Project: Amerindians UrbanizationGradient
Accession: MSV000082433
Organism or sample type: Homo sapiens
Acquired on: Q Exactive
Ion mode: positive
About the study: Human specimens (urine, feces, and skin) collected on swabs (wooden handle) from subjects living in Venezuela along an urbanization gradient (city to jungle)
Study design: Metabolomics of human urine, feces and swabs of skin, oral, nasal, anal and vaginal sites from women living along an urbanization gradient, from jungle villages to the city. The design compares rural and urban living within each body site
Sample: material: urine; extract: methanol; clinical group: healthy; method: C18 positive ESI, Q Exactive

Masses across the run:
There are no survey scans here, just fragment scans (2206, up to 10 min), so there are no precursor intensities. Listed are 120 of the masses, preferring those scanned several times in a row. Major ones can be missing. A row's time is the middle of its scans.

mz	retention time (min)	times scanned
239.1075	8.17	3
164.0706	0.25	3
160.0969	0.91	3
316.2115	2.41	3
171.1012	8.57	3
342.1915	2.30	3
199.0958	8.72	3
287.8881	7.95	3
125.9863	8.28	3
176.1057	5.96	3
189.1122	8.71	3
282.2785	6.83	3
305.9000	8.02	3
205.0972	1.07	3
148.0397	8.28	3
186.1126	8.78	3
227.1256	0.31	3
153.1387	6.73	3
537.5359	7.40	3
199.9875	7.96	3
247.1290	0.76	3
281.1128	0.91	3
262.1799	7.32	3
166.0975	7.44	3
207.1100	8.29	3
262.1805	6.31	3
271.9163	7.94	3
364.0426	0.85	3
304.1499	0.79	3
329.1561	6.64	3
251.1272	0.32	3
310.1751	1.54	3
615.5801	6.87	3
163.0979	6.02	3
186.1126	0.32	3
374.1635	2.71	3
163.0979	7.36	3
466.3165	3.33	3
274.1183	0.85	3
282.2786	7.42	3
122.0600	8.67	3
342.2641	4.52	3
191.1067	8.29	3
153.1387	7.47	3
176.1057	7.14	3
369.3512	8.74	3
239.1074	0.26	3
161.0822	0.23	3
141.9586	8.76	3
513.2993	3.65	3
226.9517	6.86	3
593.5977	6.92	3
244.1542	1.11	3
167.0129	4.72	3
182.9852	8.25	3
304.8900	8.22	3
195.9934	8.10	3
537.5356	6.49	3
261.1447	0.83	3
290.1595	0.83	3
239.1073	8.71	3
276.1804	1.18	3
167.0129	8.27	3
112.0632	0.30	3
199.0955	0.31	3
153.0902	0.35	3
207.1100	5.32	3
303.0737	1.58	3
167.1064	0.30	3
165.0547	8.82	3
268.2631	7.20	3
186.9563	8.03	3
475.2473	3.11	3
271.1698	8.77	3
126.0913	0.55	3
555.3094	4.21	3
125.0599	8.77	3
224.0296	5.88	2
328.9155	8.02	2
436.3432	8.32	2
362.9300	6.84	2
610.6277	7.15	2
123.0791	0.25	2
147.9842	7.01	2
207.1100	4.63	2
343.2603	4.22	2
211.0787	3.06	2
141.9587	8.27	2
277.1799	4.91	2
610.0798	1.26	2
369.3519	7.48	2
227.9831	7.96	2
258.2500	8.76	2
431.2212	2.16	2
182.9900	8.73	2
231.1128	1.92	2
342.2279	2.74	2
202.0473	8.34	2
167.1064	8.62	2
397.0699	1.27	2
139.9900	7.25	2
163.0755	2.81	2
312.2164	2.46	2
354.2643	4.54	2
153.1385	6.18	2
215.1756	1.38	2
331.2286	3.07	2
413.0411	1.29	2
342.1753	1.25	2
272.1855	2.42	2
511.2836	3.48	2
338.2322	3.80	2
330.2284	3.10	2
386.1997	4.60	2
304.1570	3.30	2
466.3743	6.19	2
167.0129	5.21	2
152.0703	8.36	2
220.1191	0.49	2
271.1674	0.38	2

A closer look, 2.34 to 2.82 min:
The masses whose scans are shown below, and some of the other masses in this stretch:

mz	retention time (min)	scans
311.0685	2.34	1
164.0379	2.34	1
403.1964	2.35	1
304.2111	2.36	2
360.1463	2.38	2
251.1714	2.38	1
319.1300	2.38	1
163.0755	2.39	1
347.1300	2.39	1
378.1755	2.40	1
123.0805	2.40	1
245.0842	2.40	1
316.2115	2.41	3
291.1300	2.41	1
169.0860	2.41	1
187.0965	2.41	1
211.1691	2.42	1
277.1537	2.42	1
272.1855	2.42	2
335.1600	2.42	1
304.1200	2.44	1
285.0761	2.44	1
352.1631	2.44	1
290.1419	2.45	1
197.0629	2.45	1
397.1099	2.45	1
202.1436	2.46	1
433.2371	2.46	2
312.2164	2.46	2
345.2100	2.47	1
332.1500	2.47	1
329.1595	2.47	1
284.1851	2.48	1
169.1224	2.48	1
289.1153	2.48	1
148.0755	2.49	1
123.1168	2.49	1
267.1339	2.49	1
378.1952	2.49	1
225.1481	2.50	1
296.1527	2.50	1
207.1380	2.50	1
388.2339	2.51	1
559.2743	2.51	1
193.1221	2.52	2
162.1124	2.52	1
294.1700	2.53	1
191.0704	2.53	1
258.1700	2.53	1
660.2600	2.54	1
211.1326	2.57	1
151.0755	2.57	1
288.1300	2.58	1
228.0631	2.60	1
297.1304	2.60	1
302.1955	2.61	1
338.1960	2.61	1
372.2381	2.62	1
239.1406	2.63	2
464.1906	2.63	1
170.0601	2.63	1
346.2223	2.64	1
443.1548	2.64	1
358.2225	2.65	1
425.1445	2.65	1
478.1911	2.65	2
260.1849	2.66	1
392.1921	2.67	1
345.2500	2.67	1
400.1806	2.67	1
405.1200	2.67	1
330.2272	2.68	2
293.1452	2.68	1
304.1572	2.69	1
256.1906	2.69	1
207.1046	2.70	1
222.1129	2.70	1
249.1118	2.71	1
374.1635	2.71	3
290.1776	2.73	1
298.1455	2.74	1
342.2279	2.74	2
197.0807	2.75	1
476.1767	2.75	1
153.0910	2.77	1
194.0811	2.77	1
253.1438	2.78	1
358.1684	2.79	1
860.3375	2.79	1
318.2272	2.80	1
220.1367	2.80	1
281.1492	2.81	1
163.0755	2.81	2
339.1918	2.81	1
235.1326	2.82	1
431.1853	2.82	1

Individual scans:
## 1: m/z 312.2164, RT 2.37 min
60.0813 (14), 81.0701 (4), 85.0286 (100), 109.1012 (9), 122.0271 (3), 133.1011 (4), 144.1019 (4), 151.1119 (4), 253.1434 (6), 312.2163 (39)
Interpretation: [M+H]+ of CAR 10:2, C17H29NO4 (rule-based lipid annotation). The chain is known only by its carbons and double bonds.
Peak assignments:
60.0813 = C3H10N+
85.0286 = C4H5O2+
109.1012 = C8H13+
151.1119 = C10H15O+ (loss of C7H15NO3)
253.1434 = C14H21O4+ (loss of C3H9N)
312.2163 = precursor

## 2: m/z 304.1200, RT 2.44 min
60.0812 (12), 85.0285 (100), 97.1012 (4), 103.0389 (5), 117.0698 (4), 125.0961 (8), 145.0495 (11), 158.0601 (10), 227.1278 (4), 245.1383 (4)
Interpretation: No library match. Candidate ion formulas, none certain: C13H22NO5S+, score 0.45. Low-mass fragments fit 103.0389 C4H7O3+, 85.0285 C4H5O2+, 60.0812 C3H10N+.

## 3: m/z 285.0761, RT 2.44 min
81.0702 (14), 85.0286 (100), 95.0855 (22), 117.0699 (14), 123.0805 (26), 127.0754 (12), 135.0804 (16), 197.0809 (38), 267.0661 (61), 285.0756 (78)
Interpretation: Tentative composition C16H13O5+.
Peak assignments:
85.0286 = C4H5O2+
117.0699 = C9H9+ (loss of C7H4O5)
267.0661 = C16H11O4+ (loss of H2O)
285.0756 = precursor

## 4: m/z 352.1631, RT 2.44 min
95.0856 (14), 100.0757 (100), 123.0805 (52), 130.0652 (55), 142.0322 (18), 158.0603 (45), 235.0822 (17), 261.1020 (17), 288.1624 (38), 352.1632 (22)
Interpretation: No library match. Formula: undetermined. Low-mass fragments fit 130.0652 C9H8N+, 95.0856 C7H11+.

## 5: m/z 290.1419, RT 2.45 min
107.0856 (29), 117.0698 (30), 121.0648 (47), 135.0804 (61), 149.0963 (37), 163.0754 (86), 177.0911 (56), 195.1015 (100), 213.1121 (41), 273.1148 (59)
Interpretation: Tentative composition C13H24NO4S+.
Peak assignments:
107.0856 = C8H11+ (loss of C5H13NO4S)
117.0698 = C9H9+
121.0648 = C8H9O+
135.0804 = C9H11O+
149.0963 = C10H13O+
163.0754 = C10H11O2+
177.0911 = C11H13O2+
195.1015 = C11H15O3+
213.1121 = C11H17O4+ (loss of C2H7NS)
273.1148 = C13H21O4S+ (loss of NH3)

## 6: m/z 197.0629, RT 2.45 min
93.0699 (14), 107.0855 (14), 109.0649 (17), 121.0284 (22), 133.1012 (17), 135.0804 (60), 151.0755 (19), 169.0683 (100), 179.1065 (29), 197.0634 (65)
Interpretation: Ion C10H13O2S+, likely [M+H]+ of C10H12O2S; structure open.
Peak assignments:
93.0699 = C7H9+ (loss of C3H4O2S)
107.0855 = C8H11+ (loss of C2H2O2S)
109.0649 = C7H9O+ (loss of C3H4OS)
121.0284 = C7H5O2+ (loss of C3H8S)
133.1012 = C10H13+ (loss of O2S)
135.0804 = C9H11O+ (loss of CH2OS)
151.0755 = C9H11O2+ (loss of CH2S)
169.0683 = C9H13OS+ (loss of CO)
197.0634 = precursor
Chance of each structure for C10H12O2S [M+H]+:
3-Demethylthiolactomycin, C=CC(C)=CC1(C)SC(=O)C=C1O (0.21)
C=CC=CC1(C)SC(=O)C(C)=C1O (0.15)
CC=CC=CC1(C)SC(=O)C=C1O (0.14)
not listed (0.50)

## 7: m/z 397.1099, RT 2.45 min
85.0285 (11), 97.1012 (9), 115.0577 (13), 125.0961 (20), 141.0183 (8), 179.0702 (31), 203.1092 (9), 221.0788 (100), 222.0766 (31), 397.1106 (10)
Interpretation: Ion C16H22NaO10+, likely [M+Na]+ of C16H22O10; structure open. This scan alone may not settle the call.
Peak assignments:
85.0285 = C4H5O2+
97.1012 = C7H13+
125.0961 = C8H13O+
141.0183 = C6H5O4+
179.0702 = C10H11O3+
221.0788 = C10H14NaO4+ (loss of C6H8O6)
397.1106 = precursor

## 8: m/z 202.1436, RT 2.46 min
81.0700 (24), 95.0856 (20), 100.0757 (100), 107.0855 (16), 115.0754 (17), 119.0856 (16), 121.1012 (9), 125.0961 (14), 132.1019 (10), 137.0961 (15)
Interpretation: Composition C10H20NO3+; not identified further.
Peak assignments:
81.0700 = C6H9+ (loss of C4H11NO3)
95.0856 = C7H11+ (loss of C3H9NO3)
100.0757 = C5H10NO+ (loss of C5H10O2)
107.0855 = C8H11+
115.0754 = C6H11O2+ (loss of C4H9NO)
119.0856 = C9H11+
121.1012 = C9H13+
125.0961 = C8H13O+ (loss of C2H7NO2)
132.1019 = C6H14NO2+ (loss of C4H6O)
137.0961 = C9H13O+

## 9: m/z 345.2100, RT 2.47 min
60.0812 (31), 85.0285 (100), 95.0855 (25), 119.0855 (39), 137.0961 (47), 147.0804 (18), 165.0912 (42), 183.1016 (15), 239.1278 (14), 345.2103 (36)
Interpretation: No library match. Formula: undetermined. Low-mass fragments fit 119.0855 C9H11+, 95.0855 C7H11+, 85.0285 C4H5O2+, 60.0812 C3H10N+.

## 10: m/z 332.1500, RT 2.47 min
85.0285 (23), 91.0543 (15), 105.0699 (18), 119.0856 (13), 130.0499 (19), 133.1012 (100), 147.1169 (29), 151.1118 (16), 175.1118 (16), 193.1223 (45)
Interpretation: Composition C15H26NO5S+; not identified further.
Peak assignments:
85.0285 = C4H5O2+
91.0543 = C7H7+
105.0699 = C8H9+
119.0856 = C9H11+
130.0499 = C5H8NO3+
133.1012 = C10H13+ (loss of C5H13NO5S)
147.1169 = C11H15+ (loss of C4H11NO5S)
151.1118 = C10H15O+ (loss of C5H11NO4S)
175.1118 = C12H15O+
193.1223 = C12H17O2+ (loss of C3H9NO3S)

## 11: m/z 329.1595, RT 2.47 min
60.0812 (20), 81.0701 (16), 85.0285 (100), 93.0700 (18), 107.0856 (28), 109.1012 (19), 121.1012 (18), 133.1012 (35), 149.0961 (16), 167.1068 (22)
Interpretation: Composition C16H25O7+; not identified further.
Peak assignments:
81.0701 = C6H9+
85.0285 = C4H5O2+
93.0700 = C7H9+
107.0856 = C8H11+
109.1012 = C8H13+
121.1012 = C9H13+
133.1012 = C10H13+ (loss of C6H12O7)
149.0961 = C10H13O+ (loss of C6H12O6)
167.1068 = C10H15O2+ (loss of C6H10O5)

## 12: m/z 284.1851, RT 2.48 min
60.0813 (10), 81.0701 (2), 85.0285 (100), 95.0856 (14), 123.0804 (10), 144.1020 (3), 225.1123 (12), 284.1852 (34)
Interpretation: acylcarnitine; CAR 8:2; C15H25NO4; [M+H]+.
Peak assignments:
60.0813 = C3H10N+
85.0285 = C4H5O2+ (loss of C11H21NO2)
95.0856 = C7H11+ (loss of C8H15NO4)
123.0804 = C8H11O+ (loss of C7H15NO3)
225.1123 = C12H17O4+ (loss of C3H9N)
284.1852 = precursor

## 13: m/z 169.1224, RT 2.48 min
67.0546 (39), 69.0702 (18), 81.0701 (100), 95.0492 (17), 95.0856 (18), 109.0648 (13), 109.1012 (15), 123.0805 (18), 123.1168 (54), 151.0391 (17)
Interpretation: Composition C10H17O2+; not identified further.
Peak assignments:
67.0546 = C5H7+ (loss of C5H10O2)
69.0702 = C5H9+ (loss of C5H8O2)
81.0701 = C6H9+ (loss of C4H8O2)
95.0492 = C6H7O+ (loss of C4H10O)
95.0856 = C7H11+ (loss of C3H6O2)
109.0648 = C7H9O+ (loss of C3H8O)
109.1012 = C8H13+ (loss of C2H4O2)
123.0805 = C8H11O+ (loss of C2H6O)
123.1168 = C9H15+ (loss of CH2O2)

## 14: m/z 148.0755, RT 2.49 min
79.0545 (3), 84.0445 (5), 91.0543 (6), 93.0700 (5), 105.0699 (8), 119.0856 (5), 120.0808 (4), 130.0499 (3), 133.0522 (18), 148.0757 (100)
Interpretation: Composition C9H10NO+; not identified further.
Peak assignments:
79.0545 = C6H7+ (loss of C3H3NO)
84.0445 = C4H6NO+ (loss of C5H4)
91.0543 = C7H7+ (loss of C2H3NO)
93.0700 = C7H9+ (loss of C2HNO)
105.0699 = C8H9+ (loss of HNCO)
120.0808 = C8H10N+ (loss of CO)
133.0522 = C8H7NO+•
148.0757 = precursor

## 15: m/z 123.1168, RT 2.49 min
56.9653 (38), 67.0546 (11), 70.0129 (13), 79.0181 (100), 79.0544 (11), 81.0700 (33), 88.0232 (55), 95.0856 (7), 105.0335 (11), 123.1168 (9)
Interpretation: Tentative composition C9H15+. Some main peaks are unassigned, so the spectrum may be mixed.

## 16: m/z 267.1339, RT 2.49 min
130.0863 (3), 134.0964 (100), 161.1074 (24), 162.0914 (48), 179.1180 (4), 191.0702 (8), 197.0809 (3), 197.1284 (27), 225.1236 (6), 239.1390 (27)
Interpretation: Ion C13H19N2O4+, likely [M+H]+ of C13H18N2O4; structure open. Class: Carboxylic acids and derivatives.
Peak assignments:
134.0964 = C9H12N+ (loss of C4H7NO4)
161.1074 = C10H13N2+ (loss of C3H6O4)
162.0914 = C10H12NO+ (loss of C3H7NO3)
179.1180 = C10H15N2O+ (loss of C3H4O3)
191.0702 = C11H11O3+ (loss of C2H8N2O)
197.1284 = C10H17N2O2+ (loss of C3H2O2)
225.1236 = C11H17N2O3+ (loss of C2H2O)
239.1390 = C12H19N2O3+ (loss of CO)
Chance of each structure for C13H18N2O4 [M+H]+:
CC(=O)NC(CCCCn1cccc1C=O)C(=O)O (in silico) (0.19)
not listed (0.81)

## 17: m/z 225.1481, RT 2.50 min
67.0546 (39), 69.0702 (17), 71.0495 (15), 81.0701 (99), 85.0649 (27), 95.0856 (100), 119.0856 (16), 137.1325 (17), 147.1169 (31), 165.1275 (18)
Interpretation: Level 3: related to the [M+H]+ ion of Jasmonic acid, CCC=CCC1C(=O)CCC1CC(=O)O, with +CH2 (+14.0157 Da). That gives C13H20O3 ([M+H]+). The link is tentative.
Peak assignments:
67.0546 = C5H7+ (loss of C8H14O3)
69.0702 = C5H9+ (loss of C8H12O3)
71.0495 = C4H7O+ (loss of C9H14O2)
81.0701 = C6H9+ (loss of C7H12O3)
85.0649 = C5H9O+ (loss of C8H12O2)
95.0856 = C7H11+ (loss of C6H10O3)
119.0856 = C9H11+ (loss of C4H10O3)
137.1325 = C10H17+ (loss of C3H4O3)
147.1169 = C11H15+ (loss of C2H6O3)
165.1275 = C11H17O+ (loss of C2H4O2)

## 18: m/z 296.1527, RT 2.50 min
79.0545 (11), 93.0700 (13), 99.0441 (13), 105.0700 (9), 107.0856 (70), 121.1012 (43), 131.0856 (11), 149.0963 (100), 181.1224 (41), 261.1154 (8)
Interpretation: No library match. Candidate ion formulas, none certain: C12H26NO5S+, score 0.67. If right, neutral C12H25NO5S, [M+H]+. If C12H26NO5S+: fragment formulas: 261.1154 C12H21O4S+, 181.1224 C11H17O2+, 149.0963 C10H13O+, 131.0856 C10H11+, 121.1012 C9H13+, 107.0856 C8H11+, 105.0700 C8H9+, 99.0441 C5H7O2+, 93.0700 C7H9+, 79.0545 C6H7+.

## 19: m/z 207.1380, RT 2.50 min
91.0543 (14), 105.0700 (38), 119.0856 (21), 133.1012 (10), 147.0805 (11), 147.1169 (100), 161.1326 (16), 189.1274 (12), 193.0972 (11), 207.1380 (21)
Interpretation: Appears at about the same time as scan 17, and together they fit one molecule, C13H20O3, as [M+H]+ there and [M+H-H2O]+ here. So this ion is probably C13H19O2+.
Peak assignments:
91.0543 = C7H7+ (loss of C6H12O2)
105.0700 = C8H9+ (loss of C5H10O2)
119.0856 = C9H11+ (loss of C4H8O2)
133.1012 = C10H13+ (loss of C3H6O2)
147.0805 = C10H11O+ (loss of C3H8O)
147.1169 = C11H15+ (loss of C2H4O2)
161.1326 = C12H17+ (loss of CH2O2)
189.1274 = C13H17O+ (loss of H2O)
207.1380 = precursor

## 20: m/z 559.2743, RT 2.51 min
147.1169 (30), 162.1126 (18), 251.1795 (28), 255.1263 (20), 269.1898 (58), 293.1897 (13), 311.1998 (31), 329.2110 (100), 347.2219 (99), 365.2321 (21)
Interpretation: Ion C27H43O12+, likely [M+H]+ of C27H42O12; structure open. Class: Steroids and steroid derivatives.
Peak assignments:
147.1169 = C11H15+
251.1795 = C19H23+
269.1898 = C19H25O+
293.1897 = C21H25O+
329.2110 = C21H29O3+
347.2219 = C21H31O4+
365.2321 = C21H33O5+ (loss of C6H10O7)

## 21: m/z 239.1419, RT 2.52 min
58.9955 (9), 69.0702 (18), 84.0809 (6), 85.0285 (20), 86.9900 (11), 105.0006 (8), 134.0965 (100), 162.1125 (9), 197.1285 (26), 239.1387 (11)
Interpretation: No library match. Candidate ion formulas, none certain: C9H23N2O3S+, score 0.17. Low-mass fragments fit 69.0702 C5H9+.

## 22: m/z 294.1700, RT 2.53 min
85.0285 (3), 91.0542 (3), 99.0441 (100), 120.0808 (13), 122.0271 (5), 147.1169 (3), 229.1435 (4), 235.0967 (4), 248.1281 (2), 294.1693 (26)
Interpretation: Composition C16H24NO4+; not identified further.
Peak assignments:
99.0441 = C5H7O2+ (loss of C11H17NO2)
120.0808 = C8H10N+ (loss of C8H14O4)
229.1435 = C12H21O4+ (loss of C4H3N)
235.0967 = C13H15O4+ (loss of C3H9N)
294.1693 = precursor

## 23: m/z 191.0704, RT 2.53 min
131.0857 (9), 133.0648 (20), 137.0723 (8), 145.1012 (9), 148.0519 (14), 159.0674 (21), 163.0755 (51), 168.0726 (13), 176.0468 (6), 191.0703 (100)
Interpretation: Composition C11H11O3+; not identified further.
Peak assignments:
133.0648 = C9H9O+ (loss of C2H2O2)
148.0519 = C9H8O2+•
163.0755 = C10H11O2+ (loss of CO)
176.0468 = C10H8O3+•
191.0703 = precursor
Chance of each structure:
3,4-Dimethoxycinnamic acid, COc1ccc(C=CC(=O)O)cc1OC as [M+H-H2O]+ (0.10)
7-methoxy-3-methyl-1-benzofuran-5-carbaldehyde, COc1cc(C=O)cc2c(C)coc12 as [M+H]+ (0.05)
4-hydroxy-3,6-dimethyl-1-benzofuran-2-carbaldehyde, Cc1cc(O)c2c(C)c(C=O)oc2c1 as [M+H]+ (0.05)
5-methoxy-6-methyl-1-benzofuran-3-carbaldehyde, COc1cc2c(C=O)coc2cc1C as [M+H]+ (0.03)
not listed (0.77)

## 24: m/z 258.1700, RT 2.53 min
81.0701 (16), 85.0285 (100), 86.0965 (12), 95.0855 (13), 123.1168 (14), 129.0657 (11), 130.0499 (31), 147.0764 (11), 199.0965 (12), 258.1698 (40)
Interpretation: Lipid: CAR 6:1 (C13H23NO4, [M+H]+). Double-bond position and branching are not determined.
Peak assignments:
81.0701 = C6H9+ (loss of C7H15NO4)
85.0285 = C4H5O2+ (loss of C9H19NO2)
86.0965 = C5H12N+ (loss of C8H12O4)
95.0855 = C7H11+ (loss of C6H13NO4)
123.1168 = C9H15+ (loss of C4H9NO4)
130.0499 = C5H8NO3+ (loss of C8H16O)
199.0965 = C10H15O4+ (loss of C3H9N)
258.1698 = precursor

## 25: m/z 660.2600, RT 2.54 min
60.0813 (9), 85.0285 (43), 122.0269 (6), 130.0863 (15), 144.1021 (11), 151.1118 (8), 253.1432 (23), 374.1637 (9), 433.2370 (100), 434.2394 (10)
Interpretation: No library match. Formula: undetermined. Low-mass fragments fit 144.1021 C7H14NO2+, 85.0285 C4H5O2+, 60.0813 C3H10N+.

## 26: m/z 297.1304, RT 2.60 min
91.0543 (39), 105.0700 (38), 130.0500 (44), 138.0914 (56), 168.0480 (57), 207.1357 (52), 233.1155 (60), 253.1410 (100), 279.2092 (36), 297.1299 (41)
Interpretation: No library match. Formula: undetermined. Neutral losses: CO2 to 253.1410, CH2O2 + H2O to 233.1155. Low-mass fragments fit 130.0500 C5H8NO3+, 105.0700 C8H9+, 91.0543 C7H7+.

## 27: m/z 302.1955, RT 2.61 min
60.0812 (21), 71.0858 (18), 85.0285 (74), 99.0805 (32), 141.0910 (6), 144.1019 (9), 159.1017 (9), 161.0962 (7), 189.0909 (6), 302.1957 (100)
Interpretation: Lipid: CAR 8:1;O (C15H27NO5, [M+H]+).
Peak assignments:
60.0812 = C3H10N+
71.0858 = C5H11+
85.0285 = C4H5O2+
99.0805 = C6H11O+
141.0910 = C8H13O2+ (loss of C7H15NO3)
144.1019 = C7H14NO2+ (loss of C8H14O3)
159.1017 = C8H15O3+ (loss of C7H13NO2)
161.0962 = C11H13O+
189.0909 = C12H13O2+
302.1957 = precursor

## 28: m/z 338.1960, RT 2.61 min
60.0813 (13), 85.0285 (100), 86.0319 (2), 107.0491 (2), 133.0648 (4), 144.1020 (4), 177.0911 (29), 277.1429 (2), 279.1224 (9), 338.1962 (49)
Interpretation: Ion C18H28NO5+, likely [M+H]+ of C18H27NO5; structure open. Class: Fatty Acyls.
Peak assignments:
60.0813 = C3H10N+
85.0285 = C4H5O2+
177.0911 = C11H13O2+ (loss of C7H15NO3)
279.1224 = C15H19O5+ (loss of C3H9N)
338.1962 = precursor

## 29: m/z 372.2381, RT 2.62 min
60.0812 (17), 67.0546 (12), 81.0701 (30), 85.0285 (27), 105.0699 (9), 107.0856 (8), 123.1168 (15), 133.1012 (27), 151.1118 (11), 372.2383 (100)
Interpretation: Level 3: CAR 12:2;O2 | C19H33NO6 | [M+H]+. Only the carbons, unsaturation and extra oxygens of the chain are known.
Peak assignments:
60.0812 = C3H10N+
67.0546 = C5H7+
81.0701 = C6H9+
85.0285 = C4H5O2+
105.0699 = C8H9+
107.0856 = C8H11+
123.1168 = C9H15+
133.1012 = C10H13+
151.1118 = C10H15O+
372.2383 = precursor

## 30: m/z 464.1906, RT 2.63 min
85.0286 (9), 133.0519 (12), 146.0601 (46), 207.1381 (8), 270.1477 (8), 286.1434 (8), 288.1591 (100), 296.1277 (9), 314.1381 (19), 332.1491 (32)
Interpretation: Tentative composition C23H30NO9+.
Peak assignments:
85.0286 = C4H5O2+
133.0519 = C8H7NO+•
146.0601 = C9H8NO+
207.1381 = C13H19O2+
270.1477 = C17H20NO2+ (loss of C6H10O7)
286.1434 = C17H20NO3+ (loss of C6H10O6)
288.1591 = C17H22NO3+ (loss of C6H8O6)
296.1277 = C18H18NO3+ (loss of C5H12O6)
314.1381 = C18H20NO4+ (loss of C5H10O5)
332.1491 = C18H22NO5+ (loss of C5H8O4)
Chance of each structure for C23H29NO9 [M+H]+:
CN1CCC23c4c5ccc(O)c4OC2C(OC2OC(C(=O)O)C(O)C(O)C2O)CCC3C1C5 (0.32)
COc1ccc2c3c1OC1CC(OC4OC(C(=O)O)C(O)C(O)C4O)C=CC31CCN(C)C2 (0.03)
not listed (0.65)

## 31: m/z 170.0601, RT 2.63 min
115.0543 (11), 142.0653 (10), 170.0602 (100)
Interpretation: Composition C11H8NO+; not identified further.
Peak assignments:
115.0543 = C9H7+ (loss of C2HNO)
142.0653 = C10H8N+ (loss of CO)
170.0602 = precursor
Chance of each structure:
3-amino-2-naphthoic acid, Nc1cc2ccccc2cc1C(=O)O as [M+H-H2O]+ (0.13)
Indoleacrylic acid, O=C(O)C=Cc1c[nH]c2ccccc12 as [M+H-H2O]+ (0.04)
pyrrolo[1,2-a]indol-4-one, O=C1c2ccccc2-n2cccc21 as [M+H]+ (0.04)
2H-indeno[1,2-c]pyrrol-4-one, O=C1c2ccccc2-c2c[nH]cc21 as [M+H]+ (0.03)
1H-indeno[1,2-b]pyrrol-4-one, O=C1c2ccccc2-c2[nH]ccc21 as [M+H]+ (0.03)
not listed (0.73)

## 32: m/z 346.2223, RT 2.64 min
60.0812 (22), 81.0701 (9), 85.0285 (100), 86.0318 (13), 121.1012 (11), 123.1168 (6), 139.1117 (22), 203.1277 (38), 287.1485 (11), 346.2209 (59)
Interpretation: [M+H]+ of CAR 10:1;O2, C17H31NO6 (rule-based lipid annotation). Only the carbons, unsaturation and extra oxygens of the chain are known.
Peak assignments:
60.0812 = C3H10N+
81.0701 = C6H9+
85.0285 = C4H5O2+
121.1012 = C9H13+
123.1168 = C9H15+
139.1117 = C9H15O+
203.1277 = C10H19O4+ (loss of C7H13NO2)
287.1485 = C14H23O6+ (loss of C3H9N)
346.2209 = precursor

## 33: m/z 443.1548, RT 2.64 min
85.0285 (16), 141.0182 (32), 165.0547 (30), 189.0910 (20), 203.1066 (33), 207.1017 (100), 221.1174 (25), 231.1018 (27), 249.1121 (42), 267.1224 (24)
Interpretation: Composition C20H27O11+; not identified further.
Peak assignments:
85.0285 = C4H5O2+
141.0182 = C6H5O4+
165.0547 = C9H9O3+
189.0910 = C12H13O2+
203.1066 = C13H15O2+
207.1017 = C12H15O3+
221.1174 = C13H17O3+
231.1018 = C14H15O3+
249.1121 = C14H17O4+ (loss of C6H10O7)
267.1224 = C14H19O5+ (loss of C6H8O6)

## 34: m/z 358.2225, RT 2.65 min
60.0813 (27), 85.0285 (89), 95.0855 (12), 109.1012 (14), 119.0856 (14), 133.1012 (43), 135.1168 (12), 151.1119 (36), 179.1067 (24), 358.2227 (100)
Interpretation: [M+H]+ of CAR 11:2;O2, C18H31NO6 (rule-based lipid annotation).
Peak assignments:
60.0813 = C3H10N+
85.0285 = C4H5O2+
95.0855 = C7H11+
109.1012 = C8H13+
119.0856 = C9H11+
133.1012 = C10H13+
135.1168 = C10H15+
151.1119 = C10H15O+
179.1067 = C11H15O2+ (loss of C7H17NO4)
358.2227 = precursor

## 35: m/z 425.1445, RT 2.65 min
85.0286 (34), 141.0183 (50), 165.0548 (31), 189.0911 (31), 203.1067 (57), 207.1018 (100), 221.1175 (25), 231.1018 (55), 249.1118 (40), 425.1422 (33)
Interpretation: Composition C20H25O10+; not identified further.
Peak assignments:
85.0286 = C4H5O2+
141.0183 = C6H5O4+
165.0548 = C9H9O3+
189.0911 = C12H13O2+
203.1067 = C13H15O2+
207.1018 = C12H15O3+
221.1175 = C13H17O3+
231.1018 = C14H15O3+ (loss of C6H10O7)
249.1118 = C14H17O4+ (loss of C6H8O6)
425.1422 = precursor

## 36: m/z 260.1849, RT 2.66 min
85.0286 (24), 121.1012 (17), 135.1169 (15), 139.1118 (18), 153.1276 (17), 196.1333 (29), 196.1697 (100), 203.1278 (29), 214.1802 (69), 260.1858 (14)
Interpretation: Composition C13H26NO4+; not identified further.
Peak assignments:
85.0286 = C4H5O2+ (loss of C9H21NO2)
121.1012 = C9H13+
135.1169 = C10H15+
139.1118 = C9H15O+ (loss of C4H11NO3)
153.1276 = C10H17O+ (loss of C3H9NO3)
196.1333 = C11H18NO2+
196.1697 = C12H22NO+ (loss of CH2O2 + H2O)
203.1278 = C10H19O4+ (loss of C3H7N)
214.1802 = C12H24NO2+ (loss of CH2O2)
260.1858 = precursor

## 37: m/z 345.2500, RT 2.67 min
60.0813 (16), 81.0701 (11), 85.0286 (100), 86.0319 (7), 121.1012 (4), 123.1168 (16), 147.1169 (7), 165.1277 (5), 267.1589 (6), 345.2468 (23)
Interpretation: Tentative composition C16H33N4O4+. This spectrum alone may not be enough to confirm it.
Peak assignments:
60.0813 = C3H10N+
81.0701 = C6H9+
85.0286 = C4H5O2+
123.1168 = C9H15+
147.1169 = C11H15+
165.1277 = C11H17O+ (loss of C5H16N4O3)
345.2468 = precursor

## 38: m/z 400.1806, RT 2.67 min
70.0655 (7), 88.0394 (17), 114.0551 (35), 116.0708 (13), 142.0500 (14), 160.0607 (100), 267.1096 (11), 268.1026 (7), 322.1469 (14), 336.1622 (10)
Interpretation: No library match. Formula: undetermined. Low-mass fragments fit 142.0500 C6H8NO3+, 116.0708 C5H10NO2+, 114.0551 C5H8NO2+, 88.0394 C3H6NO2+, 70.0655 C4H8N+.

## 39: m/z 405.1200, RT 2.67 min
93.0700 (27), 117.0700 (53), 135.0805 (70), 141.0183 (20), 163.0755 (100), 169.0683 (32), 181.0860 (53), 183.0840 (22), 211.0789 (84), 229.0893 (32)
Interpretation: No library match. Candidate ion formulas, none certain: C17H25O9S+, score 0.43. Neutral losses: C6H8O6 to 229.0893. Low-mass fragments fit 117.0700 C9H9+, 93.0700 C7H9+.

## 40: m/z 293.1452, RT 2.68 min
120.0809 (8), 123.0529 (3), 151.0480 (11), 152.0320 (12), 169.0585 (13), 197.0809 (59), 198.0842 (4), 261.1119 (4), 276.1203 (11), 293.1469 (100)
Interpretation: Tentative composition C13H22N2NaO4+.
Peak assignments:
120.0809 = C8H10N+ (loss of C5H12NNaO4)
123.0529 = C4H8N2NaO+ (loss of C9H14O3)
151.0480 = C5H8N2NaO2+ (loss of C8H14O2)
152.0320 = C5H7NNaO3+ (loss of C8H15NO)
169.0585 = C5H10N2NaO3+ (loss of C8H12O)
197.0809 = C10H13O4+ (loss of C3H9N2Na)
276.1203 = C13H19NNaO4+ (loss of NH3)
293.1469 = precursor

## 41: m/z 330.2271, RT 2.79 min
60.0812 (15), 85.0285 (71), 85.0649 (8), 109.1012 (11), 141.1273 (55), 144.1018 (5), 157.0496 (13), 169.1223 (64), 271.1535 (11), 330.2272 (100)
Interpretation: Level 3: CAR 10:1;O | C17H31NO5 | [M+H]+. The places of the oxygens and of any double bond are not determined.
Peak assignments:
60.0812 = C3H10N+
85.0285 = C4H5O2+
85.0649 = C5H9O+
109.1012 = C8H13+
141.1273 = C9H17O+ (loss of C8H15NO4)
144.1018 = C7H14NO2+ (loss of C10H18O3)
157.0496 = C7H9O4+ (loss of C10H23NO)
169.1223 = C10H17O2+ (loss of C7H15NO3)
271.1535 = C14H23O5+ (loss of C3H9N)
330.2272 = precursor

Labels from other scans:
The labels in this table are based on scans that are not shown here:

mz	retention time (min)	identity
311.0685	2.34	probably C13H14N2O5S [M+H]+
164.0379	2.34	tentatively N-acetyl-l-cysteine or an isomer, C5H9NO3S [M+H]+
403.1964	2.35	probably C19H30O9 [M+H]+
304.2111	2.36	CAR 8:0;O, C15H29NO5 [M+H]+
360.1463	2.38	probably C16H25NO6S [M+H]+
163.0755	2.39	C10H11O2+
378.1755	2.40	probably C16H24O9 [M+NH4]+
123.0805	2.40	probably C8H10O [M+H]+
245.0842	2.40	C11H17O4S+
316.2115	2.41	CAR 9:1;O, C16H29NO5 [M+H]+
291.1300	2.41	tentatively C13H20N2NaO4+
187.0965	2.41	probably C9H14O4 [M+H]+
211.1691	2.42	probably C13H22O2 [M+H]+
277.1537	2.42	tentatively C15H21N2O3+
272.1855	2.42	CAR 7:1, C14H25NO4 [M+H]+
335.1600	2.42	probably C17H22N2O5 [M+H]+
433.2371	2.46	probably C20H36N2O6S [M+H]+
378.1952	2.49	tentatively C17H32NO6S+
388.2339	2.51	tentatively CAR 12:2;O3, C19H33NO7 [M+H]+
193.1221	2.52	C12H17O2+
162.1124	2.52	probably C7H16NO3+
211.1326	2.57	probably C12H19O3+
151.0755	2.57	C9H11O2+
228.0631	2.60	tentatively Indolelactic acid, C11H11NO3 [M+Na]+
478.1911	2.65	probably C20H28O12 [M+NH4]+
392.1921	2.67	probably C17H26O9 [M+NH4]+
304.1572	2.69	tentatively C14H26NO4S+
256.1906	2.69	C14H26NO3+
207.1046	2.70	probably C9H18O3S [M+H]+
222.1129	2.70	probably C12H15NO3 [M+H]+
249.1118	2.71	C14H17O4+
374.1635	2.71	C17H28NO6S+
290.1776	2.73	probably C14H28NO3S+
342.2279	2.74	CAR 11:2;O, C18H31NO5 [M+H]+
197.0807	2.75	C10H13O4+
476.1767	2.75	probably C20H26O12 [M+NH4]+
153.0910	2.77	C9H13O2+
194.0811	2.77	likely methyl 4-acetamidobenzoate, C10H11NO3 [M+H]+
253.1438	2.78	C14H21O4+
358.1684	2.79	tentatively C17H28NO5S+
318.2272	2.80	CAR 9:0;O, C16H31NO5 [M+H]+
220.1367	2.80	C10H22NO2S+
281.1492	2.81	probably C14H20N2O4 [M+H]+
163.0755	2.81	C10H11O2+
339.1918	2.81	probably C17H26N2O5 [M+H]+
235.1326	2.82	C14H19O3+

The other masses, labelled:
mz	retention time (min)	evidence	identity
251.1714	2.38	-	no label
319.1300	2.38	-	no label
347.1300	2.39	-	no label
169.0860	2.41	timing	probably [M+H-H2O]+ of the molecule that gives 187.0965 (C9H14O4)
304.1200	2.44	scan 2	no label
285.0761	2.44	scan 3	tentatively C16H13O5+
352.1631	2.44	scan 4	no label
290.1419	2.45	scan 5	tentatively C13H24NO4S+
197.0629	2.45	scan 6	probably C10H12O2S [M+H]+
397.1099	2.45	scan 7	probably C16H22O10 [M+Na]+
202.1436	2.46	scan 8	C10H20NO3+
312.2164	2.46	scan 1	CAR 10:2, C17H29NO4 [M+H]+
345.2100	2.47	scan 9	no label
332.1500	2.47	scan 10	C15H26NO5S+
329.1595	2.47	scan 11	C16H25O7+
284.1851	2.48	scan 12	CAR 8:2, C15H25NO4 [M+H]+
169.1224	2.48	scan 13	C10H17O2+
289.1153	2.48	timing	probably [M+Na]+ of the molecule that gives 267.1339 (C13H18N2O4)
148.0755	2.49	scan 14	C9H10NO+
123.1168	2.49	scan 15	tentatively C9H15+ (the spectrum may be mixed)
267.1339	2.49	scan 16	probably C13H18N2O4 [M+H]+
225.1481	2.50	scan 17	probably C13H20O3 [M+H]+
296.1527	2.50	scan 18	no label
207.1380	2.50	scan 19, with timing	probably [M+H-H2O]+ of the molecule that gives 225.1481 (C13H20O3)
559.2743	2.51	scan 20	probably C27H42O12 [M+H]+
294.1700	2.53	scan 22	C16H24NO4+
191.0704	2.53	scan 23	C11H11O3+
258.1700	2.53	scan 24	CAR 6:1, C13H23NO4 [M+H]+
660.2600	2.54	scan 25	no label
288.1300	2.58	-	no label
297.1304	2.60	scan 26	no label
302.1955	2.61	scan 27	CAR 8:1;O, C15H27NO5 [M+H]+
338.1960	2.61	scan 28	probably C18H27NO5 [M+H]+
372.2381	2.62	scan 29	CAR 12:2;O2, C19H33NO6 [M+H]+
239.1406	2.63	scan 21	no label
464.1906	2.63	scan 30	tentatively C23H30NO9+
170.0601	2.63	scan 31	C11H8NO+
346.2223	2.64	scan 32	CAR 10:1;O2, C17H31NO6 [M+H]+
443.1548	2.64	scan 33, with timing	probably [M+H-H2O]+ of the molecule that gives 478.1911 (C20H28O12)
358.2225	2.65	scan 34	CAR 11:2;O2, C18H31NO6 [M+H]+
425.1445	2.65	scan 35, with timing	probably [M+H-2H2O]+ of the molecule that gives 478.1911 (C20H28O12)
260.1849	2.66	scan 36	C13H26NO4+
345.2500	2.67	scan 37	tentatively C16H33N4O4+
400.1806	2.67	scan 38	no label
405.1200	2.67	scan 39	no label
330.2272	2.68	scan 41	CAR 10:1;O, C17H31NO5 [M+H]+
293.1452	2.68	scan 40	tentatively C13H22N2NaO4+
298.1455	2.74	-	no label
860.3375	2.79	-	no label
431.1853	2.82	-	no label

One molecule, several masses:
- At 2.41 min, 2 masses probably come from one molecule, C9H14O4: 187.0965 [M+H]+ and 169.0860 [M+H-H2O]+.
- At 2.49 min, 2 masses probably come from one molecule, C13H18N2O4: 267.1339 [M+H]+ and 289.1153 [M+Na]+.
- At 2.50 min, 2 masses probably come from one molecule, C13H20O3: 225.1481 [M+H]+ and 207.1380 [M+H-H2O]+.
- At 2.65 min, 3 masses probably come from one molecule, C20H28O12: 478.1911 [M+NH4]+, 443.1548 [M+H-H2O]+ and 425.1445 [M+H-2H2O]+.